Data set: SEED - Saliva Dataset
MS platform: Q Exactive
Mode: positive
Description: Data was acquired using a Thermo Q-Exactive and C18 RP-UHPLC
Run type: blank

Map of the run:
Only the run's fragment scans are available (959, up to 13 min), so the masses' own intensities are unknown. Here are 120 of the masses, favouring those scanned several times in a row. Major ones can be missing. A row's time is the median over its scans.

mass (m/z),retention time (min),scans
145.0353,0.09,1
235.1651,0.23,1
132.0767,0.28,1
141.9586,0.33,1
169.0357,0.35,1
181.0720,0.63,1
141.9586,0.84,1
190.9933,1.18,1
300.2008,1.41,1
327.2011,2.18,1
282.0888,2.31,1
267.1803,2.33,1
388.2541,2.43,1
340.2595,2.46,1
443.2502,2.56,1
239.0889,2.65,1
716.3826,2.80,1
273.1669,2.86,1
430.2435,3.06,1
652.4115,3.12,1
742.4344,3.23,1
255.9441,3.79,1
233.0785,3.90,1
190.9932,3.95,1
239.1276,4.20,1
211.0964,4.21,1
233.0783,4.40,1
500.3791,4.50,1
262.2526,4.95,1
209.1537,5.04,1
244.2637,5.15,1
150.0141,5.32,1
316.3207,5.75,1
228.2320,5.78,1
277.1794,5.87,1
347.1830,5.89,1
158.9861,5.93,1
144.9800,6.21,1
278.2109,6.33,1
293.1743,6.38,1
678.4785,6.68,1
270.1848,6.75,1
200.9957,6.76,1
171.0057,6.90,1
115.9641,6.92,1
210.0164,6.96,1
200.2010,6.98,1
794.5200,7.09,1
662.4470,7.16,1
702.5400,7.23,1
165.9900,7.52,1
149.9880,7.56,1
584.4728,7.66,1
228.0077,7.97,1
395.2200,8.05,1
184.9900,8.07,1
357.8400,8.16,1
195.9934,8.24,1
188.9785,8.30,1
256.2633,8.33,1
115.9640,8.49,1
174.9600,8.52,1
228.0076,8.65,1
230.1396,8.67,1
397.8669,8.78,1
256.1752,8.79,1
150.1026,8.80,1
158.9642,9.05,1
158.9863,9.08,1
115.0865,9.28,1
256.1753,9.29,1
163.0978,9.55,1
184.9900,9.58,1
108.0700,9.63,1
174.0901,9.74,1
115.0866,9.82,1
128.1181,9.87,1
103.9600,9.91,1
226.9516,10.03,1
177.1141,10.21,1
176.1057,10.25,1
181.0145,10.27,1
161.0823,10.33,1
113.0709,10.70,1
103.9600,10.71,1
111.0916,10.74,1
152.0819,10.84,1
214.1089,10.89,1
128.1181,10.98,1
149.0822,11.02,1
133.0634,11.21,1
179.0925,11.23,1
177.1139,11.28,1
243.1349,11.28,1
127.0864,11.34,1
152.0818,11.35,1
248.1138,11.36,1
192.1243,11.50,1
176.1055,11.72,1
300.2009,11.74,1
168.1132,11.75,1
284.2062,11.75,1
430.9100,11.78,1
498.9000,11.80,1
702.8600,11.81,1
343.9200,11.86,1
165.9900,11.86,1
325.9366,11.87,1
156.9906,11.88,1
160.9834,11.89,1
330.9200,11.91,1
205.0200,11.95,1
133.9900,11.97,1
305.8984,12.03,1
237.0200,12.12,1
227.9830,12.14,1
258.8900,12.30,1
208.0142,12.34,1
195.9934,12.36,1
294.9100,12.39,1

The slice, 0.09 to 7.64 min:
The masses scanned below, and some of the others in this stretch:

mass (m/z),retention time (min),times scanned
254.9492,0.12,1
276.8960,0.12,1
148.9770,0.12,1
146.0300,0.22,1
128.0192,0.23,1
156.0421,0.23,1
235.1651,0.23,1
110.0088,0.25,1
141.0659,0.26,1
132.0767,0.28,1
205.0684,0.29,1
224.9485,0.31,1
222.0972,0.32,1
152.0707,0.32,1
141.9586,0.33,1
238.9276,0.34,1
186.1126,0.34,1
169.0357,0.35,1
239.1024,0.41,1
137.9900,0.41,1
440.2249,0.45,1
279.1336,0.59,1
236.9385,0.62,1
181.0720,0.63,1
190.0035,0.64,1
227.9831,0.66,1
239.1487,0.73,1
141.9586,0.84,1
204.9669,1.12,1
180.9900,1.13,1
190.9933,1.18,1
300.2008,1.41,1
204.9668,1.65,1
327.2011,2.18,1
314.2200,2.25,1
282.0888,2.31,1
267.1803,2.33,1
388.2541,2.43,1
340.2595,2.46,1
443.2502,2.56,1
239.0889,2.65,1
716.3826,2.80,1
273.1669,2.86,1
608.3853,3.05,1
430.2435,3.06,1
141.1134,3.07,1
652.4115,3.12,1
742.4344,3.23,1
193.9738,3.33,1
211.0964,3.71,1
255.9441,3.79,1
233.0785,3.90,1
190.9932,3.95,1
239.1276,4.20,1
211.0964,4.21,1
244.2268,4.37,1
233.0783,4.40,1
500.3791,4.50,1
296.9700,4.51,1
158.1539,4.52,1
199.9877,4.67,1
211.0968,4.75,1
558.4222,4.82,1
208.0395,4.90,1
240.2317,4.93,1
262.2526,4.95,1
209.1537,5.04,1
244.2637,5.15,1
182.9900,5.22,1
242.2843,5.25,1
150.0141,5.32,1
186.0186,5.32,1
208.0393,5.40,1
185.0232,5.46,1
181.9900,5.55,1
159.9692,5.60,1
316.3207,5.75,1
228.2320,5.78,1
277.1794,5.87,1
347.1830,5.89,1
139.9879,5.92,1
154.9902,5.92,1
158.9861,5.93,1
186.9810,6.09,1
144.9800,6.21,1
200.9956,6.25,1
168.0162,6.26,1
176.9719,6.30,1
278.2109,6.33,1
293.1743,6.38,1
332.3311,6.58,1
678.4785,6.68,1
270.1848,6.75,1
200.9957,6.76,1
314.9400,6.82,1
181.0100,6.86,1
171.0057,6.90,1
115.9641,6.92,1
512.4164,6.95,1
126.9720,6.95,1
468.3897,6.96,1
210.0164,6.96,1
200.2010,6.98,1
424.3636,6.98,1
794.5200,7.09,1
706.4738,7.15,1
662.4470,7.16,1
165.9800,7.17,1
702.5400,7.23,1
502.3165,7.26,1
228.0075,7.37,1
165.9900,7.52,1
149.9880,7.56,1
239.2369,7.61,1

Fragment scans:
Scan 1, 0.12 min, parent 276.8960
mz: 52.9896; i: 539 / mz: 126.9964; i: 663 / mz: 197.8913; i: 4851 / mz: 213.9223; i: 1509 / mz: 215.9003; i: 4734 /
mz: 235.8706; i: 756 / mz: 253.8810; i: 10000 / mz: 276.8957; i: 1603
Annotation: Reads as inorganic or metal-containing ion.

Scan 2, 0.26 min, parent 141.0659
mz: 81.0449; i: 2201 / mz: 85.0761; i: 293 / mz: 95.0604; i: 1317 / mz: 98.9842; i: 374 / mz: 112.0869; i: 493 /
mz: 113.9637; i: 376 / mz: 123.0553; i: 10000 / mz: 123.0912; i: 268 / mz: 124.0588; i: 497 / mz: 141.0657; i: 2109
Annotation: Mass differences fit H2O to 123.0553, CH2O2 to 95.0604, C2H4O2 to 81.0449. [M+H]+ of C6H8N2O2; best candidate, uncertain: imidazole propionate, O=C(O)CCc1c[nH]cn1. Likely class: Azoles.
Possible structures for C6H8N2O2 [M+H]+ (probability):
imidazole propionate, O=C(O)CCc1c[nH]cn1, p=52%
2-(1,2-dihydropyrazin-2-yl)acetic acid, O=C(O)CC1C=NC=CN1, p=5%
not listed, p=43%

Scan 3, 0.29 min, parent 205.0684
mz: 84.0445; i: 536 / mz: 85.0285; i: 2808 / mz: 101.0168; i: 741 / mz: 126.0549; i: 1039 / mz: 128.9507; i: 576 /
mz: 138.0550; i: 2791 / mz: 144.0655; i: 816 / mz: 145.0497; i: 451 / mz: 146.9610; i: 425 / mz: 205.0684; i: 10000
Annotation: Mass differences fit C2H4O2 to 145.0497. Ion formula probably C6H14NaO6+. This scan alone may not settle the call.

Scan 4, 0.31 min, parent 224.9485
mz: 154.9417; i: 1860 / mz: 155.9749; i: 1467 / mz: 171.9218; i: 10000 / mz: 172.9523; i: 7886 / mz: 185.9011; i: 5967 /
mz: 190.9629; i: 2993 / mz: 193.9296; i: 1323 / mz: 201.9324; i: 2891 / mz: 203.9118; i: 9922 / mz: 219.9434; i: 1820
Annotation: Reads as inorganic or metal-containing ion.

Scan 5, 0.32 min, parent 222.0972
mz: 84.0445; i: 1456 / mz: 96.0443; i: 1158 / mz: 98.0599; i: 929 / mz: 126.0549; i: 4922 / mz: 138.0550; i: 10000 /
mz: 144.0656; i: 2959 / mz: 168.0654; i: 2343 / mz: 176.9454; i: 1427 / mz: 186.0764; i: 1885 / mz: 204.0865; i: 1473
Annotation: Mass differences fit H2O to 204.0865, 2 H2O to 186.0764, 3 H2O to 168.0654. [M+H]+ of C8H15NO6; a weak lead is N-acetylglucosamine, CC(=O)NC1C(O)OC(CO)C(O)C1O or something close to it. Likely class: Organooxygen compounds.

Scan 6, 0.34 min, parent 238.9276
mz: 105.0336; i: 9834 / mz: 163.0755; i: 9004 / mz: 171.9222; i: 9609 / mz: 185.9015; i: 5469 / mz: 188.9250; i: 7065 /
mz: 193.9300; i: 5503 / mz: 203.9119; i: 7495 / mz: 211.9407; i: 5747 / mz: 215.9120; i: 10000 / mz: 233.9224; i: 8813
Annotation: Reads as inorganic or metal-containing ion.

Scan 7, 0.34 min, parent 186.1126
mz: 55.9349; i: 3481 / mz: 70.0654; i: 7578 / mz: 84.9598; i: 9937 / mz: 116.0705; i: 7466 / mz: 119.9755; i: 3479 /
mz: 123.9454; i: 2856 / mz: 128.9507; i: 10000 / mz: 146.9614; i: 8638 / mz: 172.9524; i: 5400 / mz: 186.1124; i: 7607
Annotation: Ion formula probably C9H16NO3+. Much of the strong signal is not assigned to this ion.

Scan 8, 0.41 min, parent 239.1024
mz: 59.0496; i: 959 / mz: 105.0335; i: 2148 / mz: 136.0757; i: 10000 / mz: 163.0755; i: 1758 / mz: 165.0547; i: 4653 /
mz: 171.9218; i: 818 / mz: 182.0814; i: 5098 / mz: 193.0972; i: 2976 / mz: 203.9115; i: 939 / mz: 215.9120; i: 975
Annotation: Mass differences fit CH2O2 to 193.0972. [M+H]+ of C11H14N2O4; probably Gly-Tyr, NCC(=O)NC(Cc1ccc(O)cc1)C(=O)O or a near isomer. Likely class: Carboxylic acids and derivatives.

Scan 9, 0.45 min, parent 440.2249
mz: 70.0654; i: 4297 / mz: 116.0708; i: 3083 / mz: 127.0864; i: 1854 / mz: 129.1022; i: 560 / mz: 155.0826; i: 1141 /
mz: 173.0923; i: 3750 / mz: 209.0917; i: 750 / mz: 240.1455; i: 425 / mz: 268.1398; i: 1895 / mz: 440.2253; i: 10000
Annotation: Likely formula C18H29N7O6 ([M+H]+, ion C18H30N7O6+). Likely class: Polypeptides. This scan alone may not settle the call.
Possible structures for C18H29N7O6 [M+H]+ (probability):
N=C(N)NCCCC(NC(=O)C1CCC(=O)N1)C(=O)NCC(=O)N1CCCC1C(=O)O (in silico), p=17%
not listed, p=83%

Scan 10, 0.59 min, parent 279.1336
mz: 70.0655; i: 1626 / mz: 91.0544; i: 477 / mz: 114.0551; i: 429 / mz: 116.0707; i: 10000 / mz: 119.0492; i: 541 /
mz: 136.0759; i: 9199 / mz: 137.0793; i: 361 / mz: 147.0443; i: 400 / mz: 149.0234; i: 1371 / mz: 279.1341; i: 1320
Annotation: [M+H]+ of C14H18N2O4; probably tyrosyl-proline, NC(Cc1ccc(O)cc1)C(=O)N1CCCC1C(=O)O or a near isomer. Likely class: Carboxylic acids and derivatives.

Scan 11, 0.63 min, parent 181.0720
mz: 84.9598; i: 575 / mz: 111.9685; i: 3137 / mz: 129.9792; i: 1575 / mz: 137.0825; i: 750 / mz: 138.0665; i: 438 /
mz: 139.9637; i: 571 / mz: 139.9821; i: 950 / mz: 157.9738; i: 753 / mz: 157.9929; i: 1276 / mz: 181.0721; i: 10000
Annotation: Mass differences fit HNCO to 138.0665, CO2 to 137.0825. Ion formula probably C7H9N4O2+.

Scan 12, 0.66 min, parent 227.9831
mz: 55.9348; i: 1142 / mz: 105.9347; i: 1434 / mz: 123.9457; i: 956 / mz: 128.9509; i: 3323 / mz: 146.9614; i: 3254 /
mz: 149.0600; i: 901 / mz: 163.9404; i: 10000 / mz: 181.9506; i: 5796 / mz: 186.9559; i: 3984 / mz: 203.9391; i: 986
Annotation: Reads as inorganic or metal-containing ion.

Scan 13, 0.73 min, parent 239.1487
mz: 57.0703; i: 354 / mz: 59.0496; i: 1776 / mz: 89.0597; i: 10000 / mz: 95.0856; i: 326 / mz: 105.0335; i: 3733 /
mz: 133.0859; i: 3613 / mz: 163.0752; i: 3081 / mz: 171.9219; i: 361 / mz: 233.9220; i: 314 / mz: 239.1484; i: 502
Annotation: [M+H]+ of C10H22O6; best candidate, uncertain: pentaethylene glycol, OCCOCCOCCOCCOCCO.
Possible structures for C10H22O6 [M+H]+ (probability):
pentaethylene glycol, OCCOCCOCCOCCOCCO, p=52%
not listed, p=48%

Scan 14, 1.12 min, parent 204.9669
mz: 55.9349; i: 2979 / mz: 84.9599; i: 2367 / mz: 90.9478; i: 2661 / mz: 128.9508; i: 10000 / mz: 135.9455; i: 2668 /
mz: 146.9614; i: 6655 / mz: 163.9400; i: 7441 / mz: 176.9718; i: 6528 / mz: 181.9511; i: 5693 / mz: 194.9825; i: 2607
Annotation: Reads as inorganic or metal-containing ion.

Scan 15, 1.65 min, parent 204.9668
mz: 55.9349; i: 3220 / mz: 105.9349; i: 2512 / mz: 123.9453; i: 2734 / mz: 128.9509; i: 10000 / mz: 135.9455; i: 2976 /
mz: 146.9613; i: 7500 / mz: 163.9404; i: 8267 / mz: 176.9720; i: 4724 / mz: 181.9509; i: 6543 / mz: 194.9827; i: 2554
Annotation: Reads as inorganic or metal-containing ion.

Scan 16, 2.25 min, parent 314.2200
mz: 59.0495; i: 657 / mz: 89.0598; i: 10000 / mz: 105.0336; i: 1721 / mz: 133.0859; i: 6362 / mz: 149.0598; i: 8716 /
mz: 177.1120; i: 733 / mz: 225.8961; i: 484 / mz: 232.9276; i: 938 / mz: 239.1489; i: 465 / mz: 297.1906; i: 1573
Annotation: [M+NH4]+ of C13H28O7; best candidate, uncertain: hexaethylene glycol monomethyl ether, COCCOCCOCCOCCOCCOCCO. Likely class: Organooxygen compounds.
Possible structures for C13H28O7 [M+NH4]+ (probability):
hexaethylene glycol monomethyl ether, COCCOCCOCCOCCOCCOCCO, p=69%
not listed, p=31%

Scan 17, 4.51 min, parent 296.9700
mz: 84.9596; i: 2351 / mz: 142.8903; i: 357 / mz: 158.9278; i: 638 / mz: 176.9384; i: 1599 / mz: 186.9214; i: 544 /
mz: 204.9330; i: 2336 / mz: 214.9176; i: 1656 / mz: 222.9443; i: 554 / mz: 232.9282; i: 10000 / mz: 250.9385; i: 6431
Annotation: Reads as inorganic or metal-containing ion.

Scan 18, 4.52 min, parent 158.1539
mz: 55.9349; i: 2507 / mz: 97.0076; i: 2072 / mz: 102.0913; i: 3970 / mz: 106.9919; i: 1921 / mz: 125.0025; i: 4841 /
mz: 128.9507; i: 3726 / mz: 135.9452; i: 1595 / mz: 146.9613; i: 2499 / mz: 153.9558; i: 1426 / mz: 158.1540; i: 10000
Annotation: Mass differences fit C4H8 to 102.0913. Likely formula C9H19NO ([M+H]+, ion C9H20NO+). Much of the strong signal is not assigned to this ion.

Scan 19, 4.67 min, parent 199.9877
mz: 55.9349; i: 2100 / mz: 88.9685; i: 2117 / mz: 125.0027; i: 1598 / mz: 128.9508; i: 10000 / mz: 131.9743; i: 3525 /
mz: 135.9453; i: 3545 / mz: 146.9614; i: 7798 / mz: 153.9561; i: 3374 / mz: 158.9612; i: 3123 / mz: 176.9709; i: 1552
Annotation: Reads as inorganic or metal-containing ion.

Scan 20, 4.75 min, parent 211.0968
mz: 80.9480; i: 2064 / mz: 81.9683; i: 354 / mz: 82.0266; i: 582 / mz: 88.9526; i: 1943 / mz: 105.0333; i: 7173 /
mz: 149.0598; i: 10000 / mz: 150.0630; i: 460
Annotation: [M+H]+ of C11H14O4, probably 2-(2-Hydroxyethoxy)ethyl benzoate, O=C(OCCOCCO)c1ccccc1. Likely class: Benzene and substituted derivatives.
Possible structures for C11H14O4 [M+H]+ (probability):
2-(2-Hydroxyethoxy)ethyl benzoate, O=C(OCCOCCO)c1ccccc1, p=81%
not listed, p=19%

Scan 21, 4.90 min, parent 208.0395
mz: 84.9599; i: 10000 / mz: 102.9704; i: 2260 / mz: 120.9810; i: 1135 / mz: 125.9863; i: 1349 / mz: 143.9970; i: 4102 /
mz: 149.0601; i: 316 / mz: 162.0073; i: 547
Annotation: Reads as inorganic or metal-containing ion.

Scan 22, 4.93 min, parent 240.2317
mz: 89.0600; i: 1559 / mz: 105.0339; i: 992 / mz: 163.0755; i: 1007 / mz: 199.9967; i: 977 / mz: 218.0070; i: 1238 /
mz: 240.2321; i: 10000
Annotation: Ion formula probably C15H30NO+. This scan alone may not settle the call.

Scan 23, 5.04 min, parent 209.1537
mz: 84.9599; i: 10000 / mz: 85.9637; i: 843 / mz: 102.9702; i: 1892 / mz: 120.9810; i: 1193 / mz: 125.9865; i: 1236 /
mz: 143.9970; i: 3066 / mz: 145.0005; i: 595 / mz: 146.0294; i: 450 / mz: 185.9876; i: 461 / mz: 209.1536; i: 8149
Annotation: Ion formula probably C13H21O2+. This scan alone may not settle the call. Much of the strong signal is not assigned to this ion.

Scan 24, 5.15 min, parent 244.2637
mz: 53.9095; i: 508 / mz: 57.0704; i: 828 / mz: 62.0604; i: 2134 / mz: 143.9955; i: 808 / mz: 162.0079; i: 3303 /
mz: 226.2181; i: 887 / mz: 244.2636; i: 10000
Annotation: Likely formula C15H33NO ([M+H]+, ion C15H34NO+).

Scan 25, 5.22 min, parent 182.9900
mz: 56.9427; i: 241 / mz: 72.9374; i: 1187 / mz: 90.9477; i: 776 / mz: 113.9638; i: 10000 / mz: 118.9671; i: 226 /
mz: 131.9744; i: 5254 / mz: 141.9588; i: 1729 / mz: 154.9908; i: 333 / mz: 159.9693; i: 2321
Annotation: Reads as inorganic or metal-containing ion.

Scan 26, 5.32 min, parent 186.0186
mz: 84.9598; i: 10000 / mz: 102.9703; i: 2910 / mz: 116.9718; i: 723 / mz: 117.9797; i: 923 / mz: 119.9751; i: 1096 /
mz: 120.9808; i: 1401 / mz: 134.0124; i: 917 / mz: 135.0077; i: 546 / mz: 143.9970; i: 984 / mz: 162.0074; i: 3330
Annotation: Probably not a sample metabolite as such: calcium adduct ion, CaC4H8N3O3+.

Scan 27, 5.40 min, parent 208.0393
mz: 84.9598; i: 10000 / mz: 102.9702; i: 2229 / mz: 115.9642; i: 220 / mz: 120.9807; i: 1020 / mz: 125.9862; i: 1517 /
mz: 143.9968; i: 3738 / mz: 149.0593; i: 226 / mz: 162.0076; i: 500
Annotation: Probably not a sample metabolite as such: calcium adduct ion, CaC7H10N3O2+.

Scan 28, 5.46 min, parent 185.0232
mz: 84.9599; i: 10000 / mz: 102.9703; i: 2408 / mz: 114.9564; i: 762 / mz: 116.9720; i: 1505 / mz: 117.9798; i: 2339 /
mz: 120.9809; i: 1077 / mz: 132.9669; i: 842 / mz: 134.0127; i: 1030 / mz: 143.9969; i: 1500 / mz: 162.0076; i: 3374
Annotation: Reads as inorganic or metal-containing ion.

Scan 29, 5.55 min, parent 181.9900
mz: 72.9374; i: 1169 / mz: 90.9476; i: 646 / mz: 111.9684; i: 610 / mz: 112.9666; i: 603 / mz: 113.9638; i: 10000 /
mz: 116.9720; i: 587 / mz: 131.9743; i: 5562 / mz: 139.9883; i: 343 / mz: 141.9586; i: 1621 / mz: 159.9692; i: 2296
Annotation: Reads as inorganic or metal-containing ion.

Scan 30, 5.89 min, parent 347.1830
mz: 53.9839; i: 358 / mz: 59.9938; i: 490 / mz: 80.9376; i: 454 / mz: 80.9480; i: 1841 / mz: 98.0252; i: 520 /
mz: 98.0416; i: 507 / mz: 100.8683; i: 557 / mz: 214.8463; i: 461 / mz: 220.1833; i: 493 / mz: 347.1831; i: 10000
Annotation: Ion formula probably C18H28NaO5+. Another ion of the same compound would help confirm this.

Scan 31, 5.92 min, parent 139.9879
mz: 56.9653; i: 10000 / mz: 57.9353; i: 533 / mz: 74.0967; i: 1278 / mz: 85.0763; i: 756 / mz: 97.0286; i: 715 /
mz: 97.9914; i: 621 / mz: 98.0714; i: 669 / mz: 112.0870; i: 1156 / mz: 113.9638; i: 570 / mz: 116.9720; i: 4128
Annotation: Reads as inorganic or metal-containing ion. This scan alone may not settle the call.

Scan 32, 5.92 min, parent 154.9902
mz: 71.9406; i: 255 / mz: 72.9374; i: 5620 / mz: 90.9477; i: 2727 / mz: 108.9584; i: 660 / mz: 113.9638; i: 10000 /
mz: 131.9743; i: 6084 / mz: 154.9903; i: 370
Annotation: Reads as inorganic or metal-containing ion.

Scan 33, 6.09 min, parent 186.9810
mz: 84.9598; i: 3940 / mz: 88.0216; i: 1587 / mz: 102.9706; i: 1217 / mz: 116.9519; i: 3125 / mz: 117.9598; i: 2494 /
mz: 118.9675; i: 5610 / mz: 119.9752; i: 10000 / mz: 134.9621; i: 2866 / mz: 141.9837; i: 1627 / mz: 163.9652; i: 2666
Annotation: Reads as inorganic or metal-containing ion.

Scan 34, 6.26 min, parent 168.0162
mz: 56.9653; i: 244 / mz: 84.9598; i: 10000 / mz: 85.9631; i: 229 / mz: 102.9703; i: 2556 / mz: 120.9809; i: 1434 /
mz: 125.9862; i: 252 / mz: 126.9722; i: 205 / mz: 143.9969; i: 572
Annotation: Reads as inorganic or metal-containing ion.

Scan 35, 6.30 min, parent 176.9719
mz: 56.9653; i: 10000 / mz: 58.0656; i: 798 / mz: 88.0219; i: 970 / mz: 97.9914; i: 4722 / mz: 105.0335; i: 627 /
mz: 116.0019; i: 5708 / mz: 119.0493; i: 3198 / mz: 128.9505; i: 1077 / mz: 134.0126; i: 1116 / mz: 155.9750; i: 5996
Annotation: Reads as inorganic or metal-containing ion.

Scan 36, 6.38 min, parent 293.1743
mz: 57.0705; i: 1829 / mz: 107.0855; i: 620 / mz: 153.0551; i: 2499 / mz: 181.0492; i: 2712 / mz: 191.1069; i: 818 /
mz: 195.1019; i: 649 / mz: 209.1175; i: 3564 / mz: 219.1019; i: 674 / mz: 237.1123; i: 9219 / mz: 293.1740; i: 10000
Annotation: Mass differences fit C4H8 to 237.1123. Likely formula C17H24O4 ([M+H]+, ion C17H25O4+).

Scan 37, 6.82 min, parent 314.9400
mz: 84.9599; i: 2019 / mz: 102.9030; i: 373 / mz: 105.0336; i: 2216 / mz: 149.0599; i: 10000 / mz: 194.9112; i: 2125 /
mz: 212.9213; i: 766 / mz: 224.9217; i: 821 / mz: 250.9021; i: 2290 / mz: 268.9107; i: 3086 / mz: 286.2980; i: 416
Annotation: Reads as inorganic or metal-containing ion.

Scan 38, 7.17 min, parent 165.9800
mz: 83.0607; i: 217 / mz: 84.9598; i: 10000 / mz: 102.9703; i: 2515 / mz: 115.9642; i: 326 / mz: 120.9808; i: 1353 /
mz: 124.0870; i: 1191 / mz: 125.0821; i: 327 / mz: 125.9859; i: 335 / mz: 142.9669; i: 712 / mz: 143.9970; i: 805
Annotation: Reads as inorganic or metal-containing ion.

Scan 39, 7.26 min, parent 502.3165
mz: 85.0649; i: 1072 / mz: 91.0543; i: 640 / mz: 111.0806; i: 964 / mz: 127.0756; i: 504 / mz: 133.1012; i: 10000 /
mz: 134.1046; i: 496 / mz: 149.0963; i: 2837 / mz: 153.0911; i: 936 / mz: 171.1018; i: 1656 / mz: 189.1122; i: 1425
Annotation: [M+NH4]+ of C29H40O6, probably CCCc1ccc(C2OC(C(O)CO)C3OC(c4ccc(CCC)cc4)OC(CCC)C3O2)cc1. Likely class: Benzene and substituted derivatives.
Possible structures for C29H40O6 [M+NH4]+ (probability):
CCCc1ccc(C2OC(C(O)CO)C3OC(c4ccc(CCC)cc4)OC(CCC)C3O2)cc1, p=81%
not listed, p=19%

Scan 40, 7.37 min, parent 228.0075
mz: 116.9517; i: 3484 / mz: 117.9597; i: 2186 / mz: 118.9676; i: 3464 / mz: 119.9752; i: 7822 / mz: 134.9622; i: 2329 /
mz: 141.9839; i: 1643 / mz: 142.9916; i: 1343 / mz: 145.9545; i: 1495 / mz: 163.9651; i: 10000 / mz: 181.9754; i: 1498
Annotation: Reads as inorganic or metal-containing ion.

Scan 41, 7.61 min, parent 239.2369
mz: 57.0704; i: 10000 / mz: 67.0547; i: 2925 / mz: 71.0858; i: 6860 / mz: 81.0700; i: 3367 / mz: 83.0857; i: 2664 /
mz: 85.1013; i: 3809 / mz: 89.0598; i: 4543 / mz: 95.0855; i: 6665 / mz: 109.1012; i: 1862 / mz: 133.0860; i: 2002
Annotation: Likely formula C16H30O ([M+H]+, ion C16H31O+).

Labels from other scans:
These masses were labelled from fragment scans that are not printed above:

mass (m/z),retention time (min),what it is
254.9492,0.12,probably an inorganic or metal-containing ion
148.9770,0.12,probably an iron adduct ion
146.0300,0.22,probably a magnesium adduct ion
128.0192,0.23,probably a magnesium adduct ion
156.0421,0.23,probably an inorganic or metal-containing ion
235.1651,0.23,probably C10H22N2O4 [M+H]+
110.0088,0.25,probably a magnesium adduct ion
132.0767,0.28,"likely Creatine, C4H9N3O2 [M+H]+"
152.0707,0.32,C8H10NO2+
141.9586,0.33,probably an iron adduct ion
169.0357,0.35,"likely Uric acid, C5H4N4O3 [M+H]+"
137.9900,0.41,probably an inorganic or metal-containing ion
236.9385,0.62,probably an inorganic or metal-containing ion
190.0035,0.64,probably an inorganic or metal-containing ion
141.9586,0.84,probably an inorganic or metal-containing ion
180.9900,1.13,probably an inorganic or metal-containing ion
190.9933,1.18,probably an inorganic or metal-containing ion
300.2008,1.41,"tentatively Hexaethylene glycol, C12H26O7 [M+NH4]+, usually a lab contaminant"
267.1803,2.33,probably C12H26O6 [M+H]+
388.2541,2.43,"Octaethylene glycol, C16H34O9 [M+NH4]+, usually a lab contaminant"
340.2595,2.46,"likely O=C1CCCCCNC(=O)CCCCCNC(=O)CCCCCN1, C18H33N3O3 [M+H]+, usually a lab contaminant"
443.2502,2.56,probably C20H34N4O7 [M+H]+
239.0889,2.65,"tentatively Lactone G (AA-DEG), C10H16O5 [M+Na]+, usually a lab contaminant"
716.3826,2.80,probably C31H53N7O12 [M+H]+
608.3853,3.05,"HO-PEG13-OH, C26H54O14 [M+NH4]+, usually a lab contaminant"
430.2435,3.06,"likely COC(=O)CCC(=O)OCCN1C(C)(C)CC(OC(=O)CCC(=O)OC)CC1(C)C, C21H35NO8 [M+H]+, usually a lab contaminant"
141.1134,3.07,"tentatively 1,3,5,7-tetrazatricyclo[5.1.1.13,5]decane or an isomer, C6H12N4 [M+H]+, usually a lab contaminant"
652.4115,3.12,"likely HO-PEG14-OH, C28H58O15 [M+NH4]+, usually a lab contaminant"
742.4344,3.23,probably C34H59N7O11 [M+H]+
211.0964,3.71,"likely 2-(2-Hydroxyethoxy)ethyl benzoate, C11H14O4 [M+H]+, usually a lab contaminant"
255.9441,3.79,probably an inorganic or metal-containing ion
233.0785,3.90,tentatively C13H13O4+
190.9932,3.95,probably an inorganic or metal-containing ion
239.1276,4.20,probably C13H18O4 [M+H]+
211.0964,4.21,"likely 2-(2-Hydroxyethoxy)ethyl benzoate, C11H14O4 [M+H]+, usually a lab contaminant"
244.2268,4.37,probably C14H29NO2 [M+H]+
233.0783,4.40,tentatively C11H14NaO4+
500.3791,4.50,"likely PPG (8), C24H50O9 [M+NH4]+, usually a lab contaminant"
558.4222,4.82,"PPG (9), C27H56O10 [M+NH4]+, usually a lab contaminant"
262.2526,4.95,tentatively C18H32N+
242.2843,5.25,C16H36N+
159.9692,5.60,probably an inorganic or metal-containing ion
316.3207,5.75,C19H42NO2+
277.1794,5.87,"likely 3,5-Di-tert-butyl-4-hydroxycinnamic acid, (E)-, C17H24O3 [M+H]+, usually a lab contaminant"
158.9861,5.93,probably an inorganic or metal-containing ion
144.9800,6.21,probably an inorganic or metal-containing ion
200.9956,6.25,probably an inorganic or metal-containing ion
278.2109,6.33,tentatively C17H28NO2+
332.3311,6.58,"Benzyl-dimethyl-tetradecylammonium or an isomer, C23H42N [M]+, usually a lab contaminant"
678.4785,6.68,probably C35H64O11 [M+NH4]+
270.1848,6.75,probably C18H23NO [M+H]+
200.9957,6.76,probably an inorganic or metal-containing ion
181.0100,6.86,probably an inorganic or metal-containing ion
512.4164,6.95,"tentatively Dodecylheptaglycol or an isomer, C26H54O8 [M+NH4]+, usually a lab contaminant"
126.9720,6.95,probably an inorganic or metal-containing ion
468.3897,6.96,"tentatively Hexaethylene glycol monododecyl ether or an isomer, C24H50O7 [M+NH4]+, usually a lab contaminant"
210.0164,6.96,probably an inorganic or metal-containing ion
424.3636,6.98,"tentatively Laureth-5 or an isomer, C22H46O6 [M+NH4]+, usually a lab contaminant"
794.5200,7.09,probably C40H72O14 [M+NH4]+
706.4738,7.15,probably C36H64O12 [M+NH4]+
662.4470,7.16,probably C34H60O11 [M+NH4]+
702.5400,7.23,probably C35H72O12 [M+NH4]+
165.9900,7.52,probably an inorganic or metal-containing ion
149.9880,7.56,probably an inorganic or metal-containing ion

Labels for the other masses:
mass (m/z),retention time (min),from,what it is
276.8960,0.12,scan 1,probably an inorganic or metal-containing ion
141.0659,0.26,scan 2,"tentatively imidazole propionate, C6H8N2O2 [M+H]+"
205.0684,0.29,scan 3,tentatively C6H14NaO6+
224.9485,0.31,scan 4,probably an inorganic or metal-containing ion
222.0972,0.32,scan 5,"tentatively N-acetylglucosamine or an isomer, C8H15NO6 [M+H]+"
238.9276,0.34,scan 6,probably an inorganic or metal-containing ion
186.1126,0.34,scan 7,tentatively C9H16NO3+ (the spectrum may be mixed)
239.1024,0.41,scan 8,"likely Gly-Tyr or an isomer, C11H14N2O4 [M+H]+"
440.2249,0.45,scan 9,probably C18H29N7O6 [M+H]+
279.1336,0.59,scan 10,"likely tyrosyl-proline or an isomer, C14H18N2O4 [M+H]+"
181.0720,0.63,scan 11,tentatively C7H9N4O2+
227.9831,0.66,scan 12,probably an inorganic or metal-containing ion
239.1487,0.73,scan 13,"tentatively pentaethylene glycol, C10H22O6 [M+H]+, usually a lab contaminant"
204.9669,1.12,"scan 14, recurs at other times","probably an inorganic or metal-containing ion (perhaps background, or a peak's tail)"
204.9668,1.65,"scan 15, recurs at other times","probably an inorganic or metal-containing ion (perhaps background, or a peak's tail)"
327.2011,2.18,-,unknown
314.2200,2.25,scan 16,"tentatively hexaethylene glycol monomethyl ether, C13H28O7 [M+NH4]+, usually a lab contaminant"
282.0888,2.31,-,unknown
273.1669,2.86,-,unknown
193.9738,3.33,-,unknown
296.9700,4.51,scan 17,probably an inorganic or metal-containing ion
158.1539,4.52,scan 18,probably C9H19NO [M+H]+ (the spectrum may be mixed)
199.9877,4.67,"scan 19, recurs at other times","probably an inorganic or metal-containing ion (perhaps background, or a peak's tail)"
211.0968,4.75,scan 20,"likely 2-(2-Hydroxyethoxy)ethyl benzoate, C11H14O4 [M+H]+, usually a lab contaminant"
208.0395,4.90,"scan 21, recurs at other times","probably an inorganic or metal-containing ion (perhaps background, or a peak's tail)"
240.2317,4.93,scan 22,tentatively C15H30NO+
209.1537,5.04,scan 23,tentatively C13H21O2+ (the spectrum may be mixed)
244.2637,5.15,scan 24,probably C15H33NO [M+H]+
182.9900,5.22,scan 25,probably an inorganic or metal-containing ion
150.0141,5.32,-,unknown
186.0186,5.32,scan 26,probably a calcium adduct ion
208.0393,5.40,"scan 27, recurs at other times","probably a calcium adduct ion (perhaps background, or a peak's tail)"
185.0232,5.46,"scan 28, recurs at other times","probably an inorganic or metal-containing ion (perhaps background, or a peak's tail)"
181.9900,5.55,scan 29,probably an inorganic or metal-containing ion
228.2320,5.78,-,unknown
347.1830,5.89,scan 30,tentatively C18H28NaO5+
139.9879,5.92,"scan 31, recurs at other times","probably an inorganic or metal-containing ion (perhaps background, or a peak's tail)"
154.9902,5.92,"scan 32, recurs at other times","probably an inorganic or metal-containing ion (perhaps background, or a peak's tail)"
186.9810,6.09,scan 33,probably an inorganic or metal-containing ion
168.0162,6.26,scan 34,probably an inorganic or metal-containing ion
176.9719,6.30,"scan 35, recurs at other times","probably an inorganic or metal-containing ion (perhaps background, or a peak's tail)"
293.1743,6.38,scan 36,probably C17H24O4 [M+H]+
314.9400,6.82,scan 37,probably an inorganic or metal-containing ion
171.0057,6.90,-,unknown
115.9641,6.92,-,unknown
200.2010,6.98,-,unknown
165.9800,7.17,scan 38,probably an inorganic or metal-containing ion
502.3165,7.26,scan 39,"likely CCCc1ccc(C2OC(C(O)CO)C3OC(c4ccc(CCC)cc4)OC(CCC)C3O2)cc1, C29H40O6 [M+NH4]+"
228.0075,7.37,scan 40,probably an inorganic or metal-containing ion
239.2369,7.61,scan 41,probably C16H30O [M+H]+